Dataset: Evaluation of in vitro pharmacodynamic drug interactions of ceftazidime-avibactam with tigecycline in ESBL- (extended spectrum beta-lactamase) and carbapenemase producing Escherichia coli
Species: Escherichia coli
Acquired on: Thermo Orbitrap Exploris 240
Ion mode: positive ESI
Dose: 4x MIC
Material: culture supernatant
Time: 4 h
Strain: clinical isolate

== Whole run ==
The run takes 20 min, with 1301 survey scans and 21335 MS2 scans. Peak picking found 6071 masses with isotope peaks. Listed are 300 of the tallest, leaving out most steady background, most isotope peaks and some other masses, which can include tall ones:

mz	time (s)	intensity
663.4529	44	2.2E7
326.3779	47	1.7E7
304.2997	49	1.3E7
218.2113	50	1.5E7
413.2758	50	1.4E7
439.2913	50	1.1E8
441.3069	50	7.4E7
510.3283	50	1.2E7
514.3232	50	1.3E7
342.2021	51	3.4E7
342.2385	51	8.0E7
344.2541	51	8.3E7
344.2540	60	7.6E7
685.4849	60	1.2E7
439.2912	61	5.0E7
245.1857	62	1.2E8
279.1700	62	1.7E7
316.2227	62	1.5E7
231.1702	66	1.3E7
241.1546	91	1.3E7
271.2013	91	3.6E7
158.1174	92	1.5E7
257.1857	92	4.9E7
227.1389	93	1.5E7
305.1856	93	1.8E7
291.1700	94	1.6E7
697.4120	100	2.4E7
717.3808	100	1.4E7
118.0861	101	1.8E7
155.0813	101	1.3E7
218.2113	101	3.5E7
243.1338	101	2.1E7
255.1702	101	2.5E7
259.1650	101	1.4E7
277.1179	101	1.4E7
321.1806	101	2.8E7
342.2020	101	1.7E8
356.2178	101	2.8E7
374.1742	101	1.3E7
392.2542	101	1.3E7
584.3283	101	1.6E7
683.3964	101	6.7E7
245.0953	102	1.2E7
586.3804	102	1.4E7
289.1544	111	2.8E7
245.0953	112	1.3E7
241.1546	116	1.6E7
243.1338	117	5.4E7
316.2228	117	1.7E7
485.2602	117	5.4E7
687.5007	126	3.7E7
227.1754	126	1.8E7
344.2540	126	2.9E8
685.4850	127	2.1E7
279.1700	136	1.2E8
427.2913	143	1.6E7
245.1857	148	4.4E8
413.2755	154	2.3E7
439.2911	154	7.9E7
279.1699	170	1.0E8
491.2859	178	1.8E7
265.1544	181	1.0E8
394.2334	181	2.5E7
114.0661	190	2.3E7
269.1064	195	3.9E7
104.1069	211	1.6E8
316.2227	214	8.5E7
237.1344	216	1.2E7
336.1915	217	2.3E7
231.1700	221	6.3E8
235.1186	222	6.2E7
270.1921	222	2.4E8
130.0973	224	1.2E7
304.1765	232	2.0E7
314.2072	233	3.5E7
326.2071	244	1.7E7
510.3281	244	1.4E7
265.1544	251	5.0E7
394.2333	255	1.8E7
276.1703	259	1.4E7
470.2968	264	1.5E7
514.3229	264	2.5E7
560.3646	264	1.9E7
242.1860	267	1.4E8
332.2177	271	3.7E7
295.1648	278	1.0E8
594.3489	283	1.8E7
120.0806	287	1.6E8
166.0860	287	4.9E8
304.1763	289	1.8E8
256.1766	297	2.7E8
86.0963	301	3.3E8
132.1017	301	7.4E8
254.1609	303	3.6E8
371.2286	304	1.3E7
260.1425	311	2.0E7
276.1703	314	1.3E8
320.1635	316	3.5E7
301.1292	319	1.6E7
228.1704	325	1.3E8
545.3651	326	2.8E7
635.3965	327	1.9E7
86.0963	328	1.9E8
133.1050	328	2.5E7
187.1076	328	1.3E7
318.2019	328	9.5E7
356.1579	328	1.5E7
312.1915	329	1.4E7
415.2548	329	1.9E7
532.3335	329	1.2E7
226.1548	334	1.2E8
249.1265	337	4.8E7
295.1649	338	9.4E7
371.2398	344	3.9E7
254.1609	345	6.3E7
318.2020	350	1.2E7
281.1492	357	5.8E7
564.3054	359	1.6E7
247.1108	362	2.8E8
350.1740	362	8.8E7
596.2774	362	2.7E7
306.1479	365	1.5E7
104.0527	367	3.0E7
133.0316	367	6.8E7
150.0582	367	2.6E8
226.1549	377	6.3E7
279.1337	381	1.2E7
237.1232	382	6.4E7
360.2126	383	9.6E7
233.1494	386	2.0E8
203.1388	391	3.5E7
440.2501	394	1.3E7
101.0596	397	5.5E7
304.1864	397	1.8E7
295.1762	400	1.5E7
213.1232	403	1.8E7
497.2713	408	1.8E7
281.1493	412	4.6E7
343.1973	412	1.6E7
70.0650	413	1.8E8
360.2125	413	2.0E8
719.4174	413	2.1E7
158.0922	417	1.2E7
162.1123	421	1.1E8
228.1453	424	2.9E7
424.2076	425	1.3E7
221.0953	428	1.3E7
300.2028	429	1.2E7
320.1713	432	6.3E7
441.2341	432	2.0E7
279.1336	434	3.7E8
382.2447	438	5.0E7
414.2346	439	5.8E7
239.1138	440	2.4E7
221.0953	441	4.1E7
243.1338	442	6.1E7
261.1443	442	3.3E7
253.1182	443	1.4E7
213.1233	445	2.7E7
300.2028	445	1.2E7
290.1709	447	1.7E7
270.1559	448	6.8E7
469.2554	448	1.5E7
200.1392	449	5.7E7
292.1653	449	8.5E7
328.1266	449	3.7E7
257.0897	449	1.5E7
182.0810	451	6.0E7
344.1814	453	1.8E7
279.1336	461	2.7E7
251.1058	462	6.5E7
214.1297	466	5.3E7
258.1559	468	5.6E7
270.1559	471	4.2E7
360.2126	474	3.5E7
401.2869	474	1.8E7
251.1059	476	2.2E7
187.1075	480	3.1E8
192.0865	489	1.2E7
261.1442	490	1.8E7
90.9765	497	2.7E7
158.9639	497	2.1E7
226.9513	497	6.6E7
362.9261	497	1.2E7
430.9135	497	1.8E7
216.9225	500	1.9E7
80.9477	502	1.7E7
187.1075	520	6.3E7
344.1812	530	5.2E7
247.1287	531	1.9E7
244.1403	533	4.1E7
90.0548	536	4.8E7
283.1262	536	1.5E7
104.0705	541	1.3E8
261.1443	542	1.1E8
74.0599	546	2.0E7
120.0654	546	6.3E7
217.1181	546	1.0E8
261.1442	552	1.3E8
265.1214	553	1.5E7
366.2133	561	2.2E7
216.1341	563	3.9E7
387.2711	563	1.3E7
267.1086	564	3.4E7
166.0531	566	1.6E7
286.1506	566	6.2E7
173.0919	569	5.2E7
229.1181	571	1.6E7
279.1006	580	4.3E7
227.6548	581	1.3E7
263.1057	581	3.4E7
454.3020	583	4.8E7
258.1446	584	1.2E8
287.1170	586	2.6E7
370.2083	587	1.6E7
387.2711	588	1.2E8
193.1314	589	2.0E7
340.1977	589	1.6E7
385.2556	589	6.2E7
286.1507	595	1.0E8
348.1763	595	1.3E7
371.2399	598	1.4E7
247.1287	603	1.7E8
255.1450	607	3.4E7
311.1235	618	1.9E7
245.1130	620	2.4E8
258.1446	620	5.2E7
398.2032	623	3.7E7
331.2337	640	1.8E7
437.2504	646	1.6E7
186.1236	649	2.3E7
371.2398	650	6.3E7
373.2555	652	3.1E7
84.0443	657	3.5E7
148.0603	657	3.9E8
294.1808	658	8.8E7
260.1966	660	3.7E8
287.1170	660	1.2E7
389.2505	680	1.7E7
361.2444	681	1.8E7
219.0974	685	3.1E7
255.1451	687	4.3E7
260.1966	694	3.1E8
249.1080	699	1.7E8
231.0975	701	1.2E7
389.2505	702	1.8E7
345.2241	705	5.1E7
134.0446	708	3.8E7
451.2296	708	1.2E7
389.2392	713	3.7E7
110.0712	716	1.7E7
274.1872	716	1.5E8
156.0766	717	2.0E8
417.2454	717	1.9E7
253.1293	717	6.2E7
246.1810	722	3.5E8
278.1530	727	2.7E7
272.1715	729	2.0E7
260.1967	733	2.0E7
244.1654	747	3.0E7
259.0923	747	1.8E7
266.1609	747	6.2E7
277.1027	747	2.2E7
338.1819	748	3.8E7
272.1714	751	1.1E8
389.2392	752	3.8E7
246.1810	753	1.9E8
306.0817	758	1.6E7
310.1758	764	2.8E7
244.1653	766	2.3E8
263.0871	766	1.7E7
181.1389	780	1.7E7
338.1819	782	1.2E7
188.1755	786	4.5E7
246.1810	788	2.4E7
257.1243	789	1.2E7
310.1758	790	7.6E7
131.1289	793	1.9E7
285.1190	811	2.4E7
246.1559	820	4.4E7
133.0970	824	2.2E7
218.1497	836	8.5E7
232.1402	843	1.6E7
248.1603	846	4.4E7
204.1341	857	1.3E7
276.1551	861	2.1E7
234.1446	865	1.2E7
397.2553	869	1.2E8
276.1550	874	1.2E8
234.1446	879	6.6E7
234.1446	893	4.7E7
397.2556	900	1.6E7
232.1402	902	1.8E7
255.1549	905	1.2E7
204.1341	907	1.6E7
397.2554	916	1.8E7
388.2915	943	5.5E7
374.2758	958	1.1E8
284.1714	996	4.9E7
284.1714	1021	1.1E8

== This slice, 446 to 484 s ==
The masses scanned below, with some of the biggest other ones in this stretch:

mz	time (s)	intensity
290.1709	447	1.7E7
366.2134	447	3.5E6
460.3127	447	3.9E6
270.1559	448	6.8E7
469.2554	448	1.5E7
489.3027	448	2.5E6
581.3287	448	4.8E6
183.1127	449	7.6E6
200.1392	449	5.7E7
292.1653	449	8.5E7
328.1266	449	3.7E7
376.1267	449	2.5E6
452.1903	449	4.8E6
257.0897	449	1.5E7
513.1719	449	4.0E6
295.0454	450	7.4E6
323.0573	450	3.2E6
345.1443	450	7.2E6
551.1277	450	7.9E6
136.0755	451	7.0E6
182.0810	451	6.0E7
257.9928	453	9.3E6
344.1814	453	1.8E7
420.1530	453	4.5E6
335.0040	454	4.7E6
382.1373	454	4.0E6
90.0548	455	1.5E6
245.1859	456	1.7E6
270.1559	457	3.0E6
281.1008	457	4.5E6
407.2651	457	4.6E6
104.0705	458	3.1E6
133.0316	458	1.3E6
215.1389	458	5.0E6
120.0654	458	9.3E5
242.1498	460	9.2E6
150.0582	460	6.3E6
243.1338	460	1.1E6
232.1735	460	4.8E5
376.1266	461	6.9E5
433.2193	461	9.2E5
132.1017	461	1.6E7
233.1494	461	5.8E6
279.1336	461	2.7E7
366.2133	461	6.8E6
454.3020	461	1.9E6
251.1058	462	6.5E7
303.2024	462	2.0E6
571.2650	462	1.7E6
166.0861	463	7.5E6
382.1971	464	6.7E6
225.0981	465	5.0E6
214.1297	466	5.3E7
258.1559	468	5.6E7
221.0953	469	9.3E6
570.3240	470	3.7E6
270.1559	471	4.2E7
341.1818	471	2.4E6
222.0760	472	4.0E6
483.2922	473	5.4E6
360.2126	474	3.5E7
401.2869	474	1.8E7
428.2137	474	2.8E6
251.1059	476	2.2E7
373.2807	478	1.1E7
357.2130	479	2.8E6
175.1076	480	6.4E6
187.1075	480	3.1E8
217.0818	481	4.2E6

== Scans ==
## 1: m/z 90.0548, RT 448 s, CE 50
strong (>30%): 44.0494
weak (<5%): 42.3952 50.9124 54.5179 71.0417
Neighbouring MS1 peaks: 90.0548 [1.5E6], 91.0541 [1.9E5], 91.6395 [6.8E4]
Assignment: Ion C3H8NO2+, likely [M+H]+ of C3H7NO2; structure open.
Assigned peaks: 44.0494 C2H6N+
Ranked candidates for C3H7NO2 [M+H]+: 34% Alanine, CC(N)C(=O)O; 4% beta-Alanine, NCCC(=O)O; 3% Sarcosine, CNCC(=O)O; 59% something else

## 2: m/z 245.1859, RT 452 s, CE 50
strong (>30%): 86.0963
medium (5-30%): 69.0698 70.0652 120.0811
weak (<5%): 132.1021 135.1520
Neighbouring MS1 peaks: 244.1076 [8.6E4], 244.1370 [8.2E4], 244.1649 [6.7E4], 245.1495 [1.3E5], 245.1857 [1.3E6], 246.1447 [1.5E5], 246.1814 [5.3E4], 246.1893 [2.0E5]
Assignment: Tentatively H-Leu-Ile-OH, CCC(C)C(NC(=O)C(N)CC(C)C)C(=O)O or a related isomer (C12H24N2O3, [M+H]+). Class: Carboxylic acids and derivatives.
Assigned peaks: 69.0698 C5H9+; 70.0652 C4H8N+; 86.0963 C5H12N+; 120.0811 C8H10N+

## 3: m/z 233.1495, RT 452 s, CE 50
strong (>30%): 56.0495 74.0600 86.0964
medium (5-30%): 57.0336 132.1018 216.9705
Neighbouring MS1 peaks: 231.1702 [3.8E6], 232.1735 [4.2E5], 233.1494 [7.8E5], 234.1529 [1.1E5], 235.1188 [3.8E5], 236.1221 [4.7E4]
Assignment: Ion C10H21N2O4+, likely [M+H]+ of C10H20N2O4; structure open.
Assigned peaks: 56.0495 C3H6N+; 57.0336 C3H5O+; 74.0600 C3H8NO+; 86.0964 C5H12N+; 132.1018 C6H14NO2+

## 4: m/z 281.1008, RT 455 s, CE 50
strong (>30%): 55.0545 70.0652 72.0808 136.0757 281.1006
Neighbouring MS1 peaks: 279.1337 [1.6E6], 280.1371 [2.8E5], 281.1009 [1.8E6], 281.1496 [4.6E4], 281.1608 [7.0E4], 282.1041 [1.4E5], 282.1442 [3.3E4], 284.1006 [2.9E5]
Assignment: Ion C13H14N4NaO2+, likely [M+Na]+ of C13H14N4O2; structure open. This scan alone may not settle the call.
Assigned peaks: 55.0545 C4H7+; 70.0652 C4H8N+; 72.0808 C4H10N+; 136.0757 C8H10NO+; 281.1006 C13H14N4NaO2+ (precursor)
Ranked candidates for C13H14N4O2 [M+Na]+: 34% 1-[2-(dimethylamino)ethyl]chromeno[3,4-d]triazol-4-one, CN(C)CCn1nnc2c(=O)oc3ccccc3c21; 66% something else

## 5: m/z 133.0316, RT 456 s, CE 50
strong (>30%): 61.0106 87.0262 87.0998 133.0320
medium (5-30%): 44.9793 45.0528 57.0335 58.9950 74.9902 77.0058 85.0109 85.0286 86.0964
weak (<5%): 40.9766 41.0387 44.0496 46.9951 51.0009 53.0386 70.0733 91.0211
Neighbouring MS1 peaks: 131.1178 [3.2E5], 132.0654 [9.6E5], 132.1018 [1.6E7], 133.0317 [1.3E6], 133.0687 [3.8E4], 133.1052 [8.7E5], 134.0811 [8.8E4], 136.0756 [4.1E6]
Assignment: Ion C5H9O2S+, likely [M+H]+ of C5H8O2S; structure open.
Assigned peaks: 44.9793 CHS+; 53.0386 C4H5+; 57.0335 C3H5O+; 58.9950 C2H3S+; 61.0106 C2H5S+; 74.9902 C2H3OS+; 77.0058 C2H5OS+; 85.0109 C4H5S+; 85.0286 C4H5O2+; 87.0262 C4H7S+; 133.0320 C5H9O2S+ (precursor)
Ranked candidates for C5H8O2S [M+H]+: 19% 3-methylsulfanyloxolan-2-one, CSC1CCOC1=O; 81% something else

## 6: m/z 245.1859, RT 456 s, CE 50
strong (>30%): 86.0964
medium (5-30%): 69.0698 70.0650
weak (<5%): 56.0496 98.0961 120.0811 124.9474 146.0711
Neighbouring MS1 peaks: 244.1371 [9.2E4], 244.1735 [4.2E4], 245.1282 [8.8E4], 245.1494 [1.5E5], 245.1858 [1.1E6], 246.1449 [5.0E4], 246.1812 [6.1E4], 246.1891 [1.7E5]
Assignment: Tentatively H-Leu-Ile-OH, CCC(C)C(NC(=O)C(N)CC(C)C)C(=O)O or a related isomer (C12H24N2O3, [M+H]+). Class: Carboxylic acids and derivatives.
Assigned peaks: 69.0698 C5H9+; 70.0650 C4H8N+; 86.0964 C5H12N+; 120.0811 C8H10N+

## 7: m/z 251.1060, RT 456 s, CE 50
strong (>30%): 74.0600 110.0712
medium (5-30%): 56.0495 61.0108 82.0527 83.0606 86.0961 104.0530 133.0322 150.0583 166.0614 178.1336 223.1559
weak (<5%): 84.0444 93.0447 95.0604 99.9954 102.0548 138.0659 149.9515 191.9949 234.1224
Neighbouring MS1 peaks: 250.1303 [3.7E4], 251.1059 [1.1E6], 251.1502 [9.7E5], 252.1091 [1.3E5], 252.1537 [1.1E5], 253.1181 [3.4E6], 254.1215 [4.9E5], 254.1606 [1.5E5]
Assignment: Ion formula probably C9H19N2O4S+.

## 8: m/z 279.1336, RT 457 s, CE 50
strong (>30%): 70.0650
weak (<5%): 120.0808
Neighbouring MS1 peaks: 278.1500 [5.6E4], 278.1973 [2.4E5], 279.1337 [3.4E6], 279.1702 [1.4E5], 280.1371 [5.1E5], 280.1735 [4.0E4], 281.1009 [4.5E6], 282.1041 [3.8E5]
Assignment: Ion formula probably C14H19N2O4+. Class: Carboxylic acids and derivatives.
Assigned peaks: 70.0650 C4H8N+
Ranked candidates for C14H18N2O4 [M+H]+: 44% prolyltyrosine, O=C(O)C(Cc1ccc(O)cc1)NC(=O)C1CCCN1; 56% something else

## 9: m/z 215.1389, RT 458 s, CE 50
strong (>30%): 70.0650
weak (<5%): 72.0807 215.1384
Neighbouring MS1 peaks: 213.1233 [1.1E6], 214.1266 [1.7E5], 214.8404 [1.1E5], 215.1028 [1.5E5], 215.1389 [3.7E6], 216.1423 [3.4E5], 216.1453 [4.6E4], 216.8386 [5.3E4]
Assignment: Likely H-Pro-Val-OH, CC(C)C(NC(=O)C1CCCN1)C(=O)O or a close isomer (C10H18N2O3, [M+H]+). Class: Carboxylic acids and derivatives.
Assigned peaks: 70.0650 C4H8N+; 215.1384 C10H19N2O3+ (precursor)

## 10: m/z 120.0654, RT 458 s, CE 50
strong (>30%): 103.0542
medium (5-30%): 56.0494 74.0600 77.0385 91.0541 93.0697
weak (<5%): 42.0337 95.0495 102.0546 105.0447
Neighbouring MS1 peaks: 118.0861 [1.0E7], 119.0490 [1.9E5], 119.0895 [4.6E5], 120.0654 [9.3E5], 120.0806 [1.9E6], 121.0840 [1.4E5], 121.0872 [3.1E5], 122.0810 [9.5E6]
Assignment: Composition C4H10NO3+; not identified further. The spectrum may be mixed.

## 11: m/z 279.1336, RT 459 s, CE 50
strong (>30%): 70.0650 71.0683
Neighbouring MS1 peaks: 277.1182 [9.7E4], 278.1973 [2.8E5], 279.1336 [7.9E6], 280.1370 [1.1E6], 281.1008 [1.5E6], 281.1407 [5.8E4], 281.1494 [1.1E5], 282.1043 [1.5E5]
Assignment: Ion C14H19N2O4+, likely [M+H]+ of C14H18N2O4; structure open. Class: Carboxylic acids and derivatives. This scan alone may not settle the call.
Assigned peaks: 70.0650 C4H8N+
Ranked candidates for C14H18N2O4 [M+H]+: 41% prolyltyrosine, O=C(O)C(Cc1ccc(O)cc1)NC(=O)C1CCCN1; 59% something else

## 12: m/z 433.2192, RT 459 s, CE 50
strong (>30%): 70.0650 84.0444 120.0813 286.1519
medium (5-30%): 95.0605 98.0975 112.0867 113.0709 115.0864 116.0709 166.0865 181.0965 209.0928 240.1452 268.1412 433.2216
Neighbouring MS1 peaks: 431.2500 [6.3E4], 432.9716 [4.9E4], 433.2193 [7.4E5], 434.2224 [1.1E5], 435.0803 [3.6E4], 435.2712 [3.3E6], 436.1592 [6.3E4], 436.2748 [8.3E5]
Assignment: Ion C20H29N6O5+, likely [M+H]+ of C20H28N6O5; structure open. Class: Polypeptides.
Assigned peaks: 70.0650 C4H8N+; 84.0444 C4H6NO+; 95.0605 C5H7N2+; 112.0867 C5H10N3+; 113.0709 C5H9N2O+; 115.0864 C5H11N2O+; 116.0709 C5H10NO2+; 120.0813 C8H10N+; 166.0865 C9H12NO2+; 181.0965 C9H13N2O2+; 209.0928 C10H13N2O3+; 240.1452 C10H18N5O2+; 286.1519 C13H22N2O5+•; 433.2216 C20H29N6O5+ (precursor)
Ranked candidates for C20H28N6O5 [M+H]+: 13% N=C(N)NCCCC(NC(=O)C1CCC(=O)N1)C(=O)NC(Cc1ccccc1)C(=O)O (in silico); 87% something else

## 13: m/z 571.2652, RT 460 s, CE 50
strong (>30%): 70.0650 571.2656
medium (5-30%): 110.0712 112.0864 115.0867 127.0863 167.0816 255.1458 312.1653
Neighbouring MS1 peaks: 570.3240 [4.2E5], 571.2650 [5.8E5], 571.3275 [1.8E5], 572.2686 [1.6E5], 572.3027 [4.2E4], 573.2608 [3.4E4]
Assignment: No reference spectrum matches. No formula scored well. Small ions: 167.0816 C8H11N2O2+, 127.0863 C6H11N2O+, 115.0867 C5H11N2O+, 112.0864 C5H10N3+, 110.0712 C5H8N3+, 70.0650 C4H8N+.

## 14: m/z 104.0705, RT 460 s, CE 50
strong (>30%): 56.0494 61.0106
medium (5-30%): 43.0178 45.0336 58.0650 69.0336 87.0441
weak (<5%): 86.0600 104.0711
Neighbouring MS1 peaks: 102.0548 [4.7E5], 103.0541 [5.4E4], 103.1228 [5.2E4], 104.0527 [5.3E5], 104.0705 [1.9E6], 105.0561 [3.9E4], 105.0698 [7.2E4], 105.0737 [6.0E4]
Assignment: Ion C4H10NO2+, likely [M+H]+ of C4H9NO2; structure open.
Assigned peaks: 43.0178 C2H3O+; 45.0336 C2H5O+; 56.0494 C3H6N+; 58.0650 C3H8N+; 69.0336 C4H5O+; 86.0600 C4H8NO+; 87.0441 C4H7O2+; 104.0711 C4H10NO2+ (precursor)
Ranked candidates for C4H9NO2 [M+H]+: 11% (3-aminooxetan-3-yl)methanol, NC1(CO)COC1; 89% something else

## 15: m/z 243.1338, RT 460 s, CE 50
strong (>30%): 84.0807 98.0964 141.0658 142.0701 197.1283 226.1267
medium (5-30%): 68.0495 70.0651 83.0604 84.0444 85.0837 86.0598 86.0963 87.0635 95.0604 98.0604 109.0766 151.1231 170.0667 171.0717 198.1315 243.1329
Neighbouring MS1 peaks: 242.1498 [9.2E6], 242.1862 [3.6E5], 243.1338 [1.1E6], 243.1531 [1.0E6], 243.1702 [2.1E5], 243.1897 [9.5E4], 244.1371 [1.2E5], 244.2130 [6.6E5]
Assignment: Ion C11H19N2O4+, likely [M+H]+ of C11H18N2O4; structure open. Class: Carboxylic acids and derivatives. The spectrum may be mixed.
Assigned peaks: 68.0495 C4H6N+; 70.0651 C4H8N+; 83.0604 C4H7N2+; 84.0444 C4H6NO+; 84.0807 C5H10N+; 86.0598 C4H8NO+; 86.0963 C5H12N+; 95.0604 C5H7N2+; 98.0604 C5H8NO+; 98.0964 C6H12N+; 109.0766 C6H9N2+; 141.0658 C6H9N2O2+; 151.1231 C9H15N2+; 197.1283 C10H17N2O2+; 243.1329 C11H19N2O4+ (precursor)

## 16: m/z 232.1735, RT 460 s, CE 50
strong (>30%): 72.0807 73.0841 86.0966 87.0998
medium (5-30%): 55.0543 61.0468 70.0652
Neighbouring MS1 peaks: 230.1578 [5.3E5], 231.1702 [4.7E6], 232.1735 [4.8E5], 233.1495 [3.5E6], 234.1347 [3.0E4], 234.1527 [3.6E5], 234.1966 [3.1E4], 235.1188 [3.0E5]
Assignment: Tentatively ValylIsoleucine, CCC(C)C(NC(=O)C(N)C(C)C)C(=O)O or a related isomer (C11H22N2O3, [M+H]+). Class: Carboxylic acids and derivatives. The selected precursor is its M+1 isotope peak.

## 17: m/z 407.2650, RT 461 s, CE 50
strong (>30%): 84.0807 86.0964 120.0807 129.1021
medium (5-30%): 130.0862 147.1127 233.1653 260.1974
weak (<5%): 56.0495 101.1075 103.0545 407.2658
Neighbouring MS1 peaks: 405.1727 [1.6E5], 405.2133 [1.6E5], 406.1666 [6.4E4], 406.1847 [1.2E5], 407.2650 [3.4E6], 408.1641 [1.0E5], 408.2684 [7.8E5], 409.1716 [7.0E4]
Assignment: Tentatively phenylalanylleucyllysine, CC(C)CC(NC(=O)C(N)Cc1ccccc1)C(=O)NC(CCCCN)C(=O)O or a related isomer (C21H34N4O4, [M+H]+). Class: Polypeptides.
Assigned peaks: 84.0807 C5H10N+; 86.0964 C5H12N+; 120.0807 C8H10N+; 129.1021 C6H13N2O+; 130.0862 C6H12NO2+; 147.1127 C6H15N2O2+; 233.1653 C14H21N2O+; 260.1974 C12H26N3O3+; 407.2658 C21H35N4O4+ (precursor)

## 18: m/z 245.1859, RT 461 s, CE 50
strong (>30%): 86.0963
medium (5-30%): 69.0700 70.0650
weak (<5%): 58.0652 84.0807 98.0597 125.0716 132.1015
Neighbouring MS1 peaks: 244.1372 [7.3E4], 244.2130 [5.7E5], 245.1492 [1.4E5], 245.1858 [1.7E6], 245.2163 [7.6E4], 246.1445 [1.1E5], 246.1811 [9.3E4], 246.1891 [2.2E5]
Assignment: Tentatively H-Leu-Ile-OH, CCC(C)C(NC(=O)C(N)CC(C)C)C(=O)O or a related isomer (C12H24N2O3, [M+H]+). Class: Carboxylic acids and derivatives.
Assigned peaks: 69.0700 C5H9+; 70.0650 C4H8N+; 86.0963 C5H12N+

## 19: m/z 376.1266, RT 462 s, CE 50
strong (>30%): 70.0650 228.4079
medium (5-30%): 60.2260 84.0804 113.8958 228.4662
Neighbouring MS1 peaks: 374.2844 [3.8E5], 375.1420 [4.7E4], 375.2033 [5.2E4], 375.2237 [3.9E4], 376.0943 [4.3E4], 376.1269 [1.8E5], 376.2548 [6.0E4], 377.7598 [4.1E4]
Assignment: Composition C16H23KN3O5+; not identified further. This ion alone may not settle the call. Some main peaks are unassigned, so the spectrum may be mixed.

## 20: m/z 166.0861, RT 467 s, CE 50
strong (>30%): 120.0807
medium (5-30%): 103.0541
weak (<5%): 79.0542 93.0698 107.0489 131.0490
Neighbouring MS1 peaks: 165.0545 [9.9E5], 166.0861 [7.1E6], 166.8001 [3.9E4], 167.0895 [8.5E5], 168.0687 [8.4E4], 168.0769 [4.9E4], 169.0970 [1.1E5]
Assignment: Putatively Phenylalanine (C9H11NO2, [M+H]+): NC(Cc1ccccc1)C(=O)O No standard was run, so an isomer is possible. (Organic acids and derivatives > Carboxylic acids and derivatives).
Assigned peaks: 79.0542 C6H7+; 93.0698 C7H9+; 103.0541 C8H7+; 107.0489 C7H7O+; 120.0807 C8H10N+; 131.0490 C9H7O+

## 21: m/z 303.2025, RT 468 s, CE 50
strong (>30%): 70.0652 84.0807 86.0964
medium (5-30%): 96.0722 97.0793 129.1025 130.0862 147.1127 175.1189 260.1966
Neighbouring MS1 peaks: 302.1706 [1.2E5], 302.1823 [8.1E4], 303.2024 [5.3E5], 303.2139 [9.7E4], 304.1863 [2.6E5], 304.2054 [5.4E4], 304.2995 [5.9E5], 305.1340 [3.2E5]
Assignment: Ion C13H27N4O4+, likely [M+H]+ of C13H26N4O4; structure open.
Assigned peaks: 70.0652 C4H8N+; 84.0807 C5H10N+; 86.0964 C5H12N+; 129.1025 C6H13N2O+; 130.0862 C6H12NO2+; 147.1127 C6H15N2O2+; 175.1189 C6H15N4O2+; 260.1966 C12H26N3O3+
Ranked candidates for C13H26N4O4 [M+H]+: 17% CCC(C)C(NC(N)=O)C(=O)NC(CCCCN)C(=O)O (in silico); 83% something else

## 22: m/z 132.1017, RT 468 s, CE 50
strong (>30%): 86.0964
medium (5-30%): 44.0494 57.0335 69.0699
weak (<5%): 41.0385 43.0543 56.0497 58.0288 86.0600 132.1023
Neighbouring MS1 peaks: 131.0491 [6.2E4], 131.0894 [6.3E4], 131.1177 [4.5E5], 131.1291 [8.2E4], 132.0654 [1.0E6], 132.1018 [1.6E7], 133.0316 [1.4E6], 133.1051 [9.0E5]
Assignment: Level 3: C6H13NO2 | [M+H]+ | Leucine or isomer | O=C(O)C(N)CC(C)C Ambiguous: Norleucine (CCCCC(N)C(=O)O) fits too. Belongs to Carboxylic acids and derivatives.
Assigned peaks: 41.0385 C3H5+; 43.0543 C3H7+; 44.0494 C2H6N+; 69.0699 C5H9+; 86.0964 C5H12N+; 132.1023 C6H14NO2+ (precursor)

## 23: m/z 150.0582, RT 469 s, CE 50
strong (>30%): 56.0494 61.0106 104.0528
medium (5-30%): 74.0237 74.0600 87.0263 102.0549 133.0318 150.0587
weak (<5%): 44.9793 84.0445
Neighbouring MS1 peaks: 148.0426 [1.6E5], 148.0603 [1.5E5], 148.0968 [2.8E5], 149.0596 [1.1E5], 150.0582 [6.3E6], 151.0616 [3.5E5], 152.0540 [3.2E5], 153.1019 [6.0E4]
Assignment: Methionine, C5H11NO2S, [M+H]+, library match (level 2). SMILES C(CC(N)C(=O)O)SC.
Assigned peaks: 56.0494 C3H6N+; 61.0106 C2H5S+; 74.0237 C2H4NO2+; 74.0600 C3H8NO+; 84.0445 C4H6NO+; 87.0263 C4H7S+; 102.0549 C4H8NO2+; 104.0528 C4H10NS+; 133.0318 C5H9O2S+; 150.0587 C5H12NO2S+ (precursor)

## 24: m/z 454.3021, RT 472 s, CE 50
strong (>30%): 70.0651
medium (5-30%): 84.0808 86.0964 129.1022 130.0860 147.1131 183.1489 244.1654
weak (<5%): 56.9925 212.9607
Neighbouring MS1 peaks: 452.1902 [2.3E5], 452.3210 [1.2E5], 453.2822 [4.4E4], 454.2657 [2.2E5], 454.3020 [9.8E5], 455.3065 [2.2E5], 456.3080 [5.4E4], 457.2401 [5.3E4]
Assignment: Composition C22H40N5O5+; not identified further. Class: Polypeptides.
Assigned peaks: 70.0651 C4H8N+; 84.0808 C5H10N+; 86.0964 C5H12N+; 129.1022 C6H13N2O+; 130.0860 C6H12NO2+; 147.1131 C6H15N2O2+; 183.1489 C10H19N2O+; 244.1654 C11H22N3O3+

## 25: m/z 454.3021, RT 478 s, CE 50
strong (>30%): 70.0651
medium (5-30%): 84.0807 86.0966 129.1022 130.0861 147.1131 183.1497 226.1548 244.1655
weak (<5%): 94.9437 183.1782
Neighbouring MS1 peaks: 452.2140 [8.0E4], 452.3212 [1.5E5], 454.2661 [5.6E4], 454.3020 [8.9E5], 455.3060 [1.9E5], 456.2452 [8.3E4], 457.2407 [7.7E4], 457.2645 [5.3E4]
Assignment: Composition C22H40N5O5+; not identified further. Class: Polypeptides.
Assigned peaks: 70.0651 C4H8N+; 84.0807 C5H10N+; 86.0966 C5H12N+; 129.1022 C6H13N2O+; 130.0861 C6H12NO2+; 147.1131 C6H15N2O2+; 183.1497 C10H19N2O+; 226.1548 C11H20N3O2+; 244.1655 C11H22N3O3+

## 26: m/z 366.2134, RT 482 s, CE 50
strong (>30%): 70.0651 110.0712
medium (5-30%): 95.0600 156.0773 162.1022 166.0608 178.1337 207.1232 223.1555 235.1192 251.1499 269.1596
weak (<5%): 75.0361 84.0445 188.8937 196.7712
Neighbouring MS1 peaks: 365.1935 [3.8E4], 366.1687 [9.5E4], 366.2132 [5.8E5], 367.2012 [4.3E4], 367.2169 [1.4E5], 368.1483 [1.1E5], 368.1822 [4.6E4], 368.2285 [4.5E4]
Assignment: Ion C17H28N5O4+, likely [M+H]+ of C17H27N5O4; structure open. Class: Carboxylic acids and derivatives.
Assigned peaks: 70.0651 C4H8N+; 84.0445 C4H6NO+; 95.0600 C5H7N2+; 110.0712 C5H8N3+; 156.0773 C6H10N3O2+; 162.1022 C9H12N3+; 166.0608 C7H8N3O2+; 178.1337 C10H16N3+; 207.1232 C10H15N4O+; 223.1555 C11H19N4O+; 235.1192 C11H15N4O2+; 251.1499 C12H19N4O2+
Ranked candidates for C17H27N5O4 [M+H]+: 29% CC(C)CC(NC(=O)C(Cc1cnc[nH]1)NC(=O)C1CCCN1)C(=O)O; 14% CCC(C)C(NC(=O)C(Cc1cnc[nH]1)NC(=O)C1CCCN1)C(=O)O; 57% something else

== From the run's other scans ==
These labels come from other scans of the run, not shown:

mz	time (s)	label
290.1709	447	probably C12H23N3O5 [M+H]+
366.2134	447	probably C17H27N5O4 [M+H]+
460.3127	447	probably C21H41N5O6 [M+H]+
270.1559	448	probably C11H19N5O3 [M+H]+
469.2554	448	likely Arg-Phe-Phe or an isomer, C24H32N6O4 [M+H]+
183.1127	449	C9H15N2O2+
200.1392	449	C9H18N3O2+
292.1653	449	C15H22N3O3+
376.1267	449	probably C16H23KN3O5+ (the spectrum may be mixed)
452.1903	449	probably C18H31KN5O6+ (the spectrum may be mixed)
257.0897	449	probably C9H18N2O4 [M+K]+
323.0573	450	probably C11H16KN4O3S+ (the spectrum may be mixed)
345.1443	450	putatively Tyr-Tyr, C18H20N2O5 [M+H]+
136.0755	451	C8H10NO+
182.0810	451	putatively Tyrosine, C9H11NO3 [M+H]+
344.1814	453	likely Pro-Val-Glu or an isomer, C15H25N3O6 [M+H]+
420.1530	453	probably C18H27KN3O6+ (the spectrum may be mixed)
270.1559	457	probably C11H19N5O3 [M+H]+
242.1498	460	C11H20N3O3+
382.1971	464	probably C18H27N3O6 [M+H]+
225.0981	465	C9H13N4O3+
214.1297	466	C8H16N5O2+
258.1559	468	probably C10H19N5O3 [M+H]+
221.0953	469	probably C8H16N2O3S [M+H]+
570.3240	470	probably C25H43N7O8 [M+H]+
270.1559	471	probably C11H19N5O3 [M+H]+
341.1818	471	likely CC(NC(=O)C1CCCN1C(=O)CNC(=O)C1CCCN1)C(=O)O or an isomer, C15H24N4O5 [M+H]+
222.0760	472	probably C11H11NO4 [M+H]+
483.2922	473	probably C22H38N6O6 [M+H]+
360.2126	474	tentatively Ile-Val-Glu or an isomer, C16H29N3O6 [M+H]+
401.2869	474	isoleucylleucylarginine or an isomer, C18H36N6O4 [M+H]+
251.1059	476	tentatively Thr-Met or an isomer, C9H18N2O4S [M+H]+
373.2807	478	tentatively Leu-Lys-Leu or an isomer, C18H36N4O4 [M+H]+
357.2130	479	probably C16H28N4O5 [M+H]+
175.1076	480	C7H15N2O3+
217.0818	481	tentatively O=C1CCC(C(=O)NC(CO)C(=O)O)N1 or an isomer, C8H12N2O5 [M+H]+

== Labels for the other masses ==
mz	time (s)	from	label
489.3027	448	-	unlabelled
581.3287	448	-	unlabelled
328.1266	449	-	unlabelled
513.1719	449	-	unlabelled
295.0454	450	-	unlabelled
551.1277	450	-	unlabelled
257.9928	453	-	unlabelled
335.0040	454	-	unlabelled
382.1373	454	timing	probably [M+K]+ of the molecule that gives 344.1814 (likely Pro-Val-Glu or an isomer)
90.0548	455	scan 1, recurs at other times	probably C3H7NO2 [M+H]+ (perhaps background, or a peak's tail)
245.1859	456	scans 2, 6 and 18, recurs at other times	tentatively H-Leu-Ile-OH or an isomer, C12H24N2O3 [M+H]+ (perhaps background, or a peak's tail)
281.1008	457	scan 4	probably C13H14N4O2 [M+Na]+
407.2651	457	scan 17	tentatively phenylalanylleucyllysine or an isomer, C21H34N4O4 [M+H]+
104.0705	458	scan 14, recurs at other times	probably C4H9NO2 [M+H]+ (perhaps background, or a peak's tail)
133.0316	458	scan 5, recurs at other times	probably C5H8O2S [M+H]+ (perhaps background, or a peak's tail)
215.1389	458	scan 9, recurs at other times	likely H-Pro-Val-OH or an isomer, C10H18N2O3 [M+H]+ (perhaps background, or a peak's tail)
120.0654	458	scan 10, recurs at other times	probably C4H10NO3+ (the spectrum may be mixed) (perhaps background, or a peak's tail)
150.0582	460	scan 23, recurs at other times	putatively Methionine, C5H11NO2S [M+H]+ (perhaps background, or a peak's tail)
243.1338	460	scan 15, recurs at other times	probably C11H18N2O4 [M+H]+ (the spectrum may be mixed) (perhaps background, or a peak's tail)
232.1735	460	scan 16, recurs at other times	perhaps an isotope peak of C11H23N2O3+ (perhaps background, or a peak's tail)
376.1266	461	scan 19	probably C16H23KN3O5+ (the spectrum may be mixed)
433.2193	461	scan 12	probably C20H28N6O5 [M+H]+
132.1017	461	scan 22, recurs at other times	tentatively Leucine or an isomer, C6H13NO2 [M+H]+ (perhaps background, or a peak's tail)
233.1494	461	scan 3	probably C10H20N2O4 [M+H]+
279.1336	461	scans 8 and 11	probably C14H18N2O4 [M+H]+
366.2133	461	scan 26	probably C17H27N5O4 [M+H]+
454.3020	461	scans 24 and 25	C22H40N5O5+
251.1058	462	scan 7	tentatively C9H19N2O4S+
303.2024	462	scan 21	probably C13H26N4O4 [M+H]+
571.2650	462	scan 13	unlabelled
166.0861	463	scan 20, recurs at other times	putatively Phenylalanine, C9H11NO2 [M+H]+ (perhaps background, or a peak's tail)
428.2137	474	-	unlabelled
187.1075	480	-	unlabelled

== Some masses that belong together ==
- At 453 s, 2 masses probably come from one molecule, likely Pro-Val-Glu or an isomer (C15H25N3O6): 344.1814 [M+H]+ and 382.1373 [M+K]+.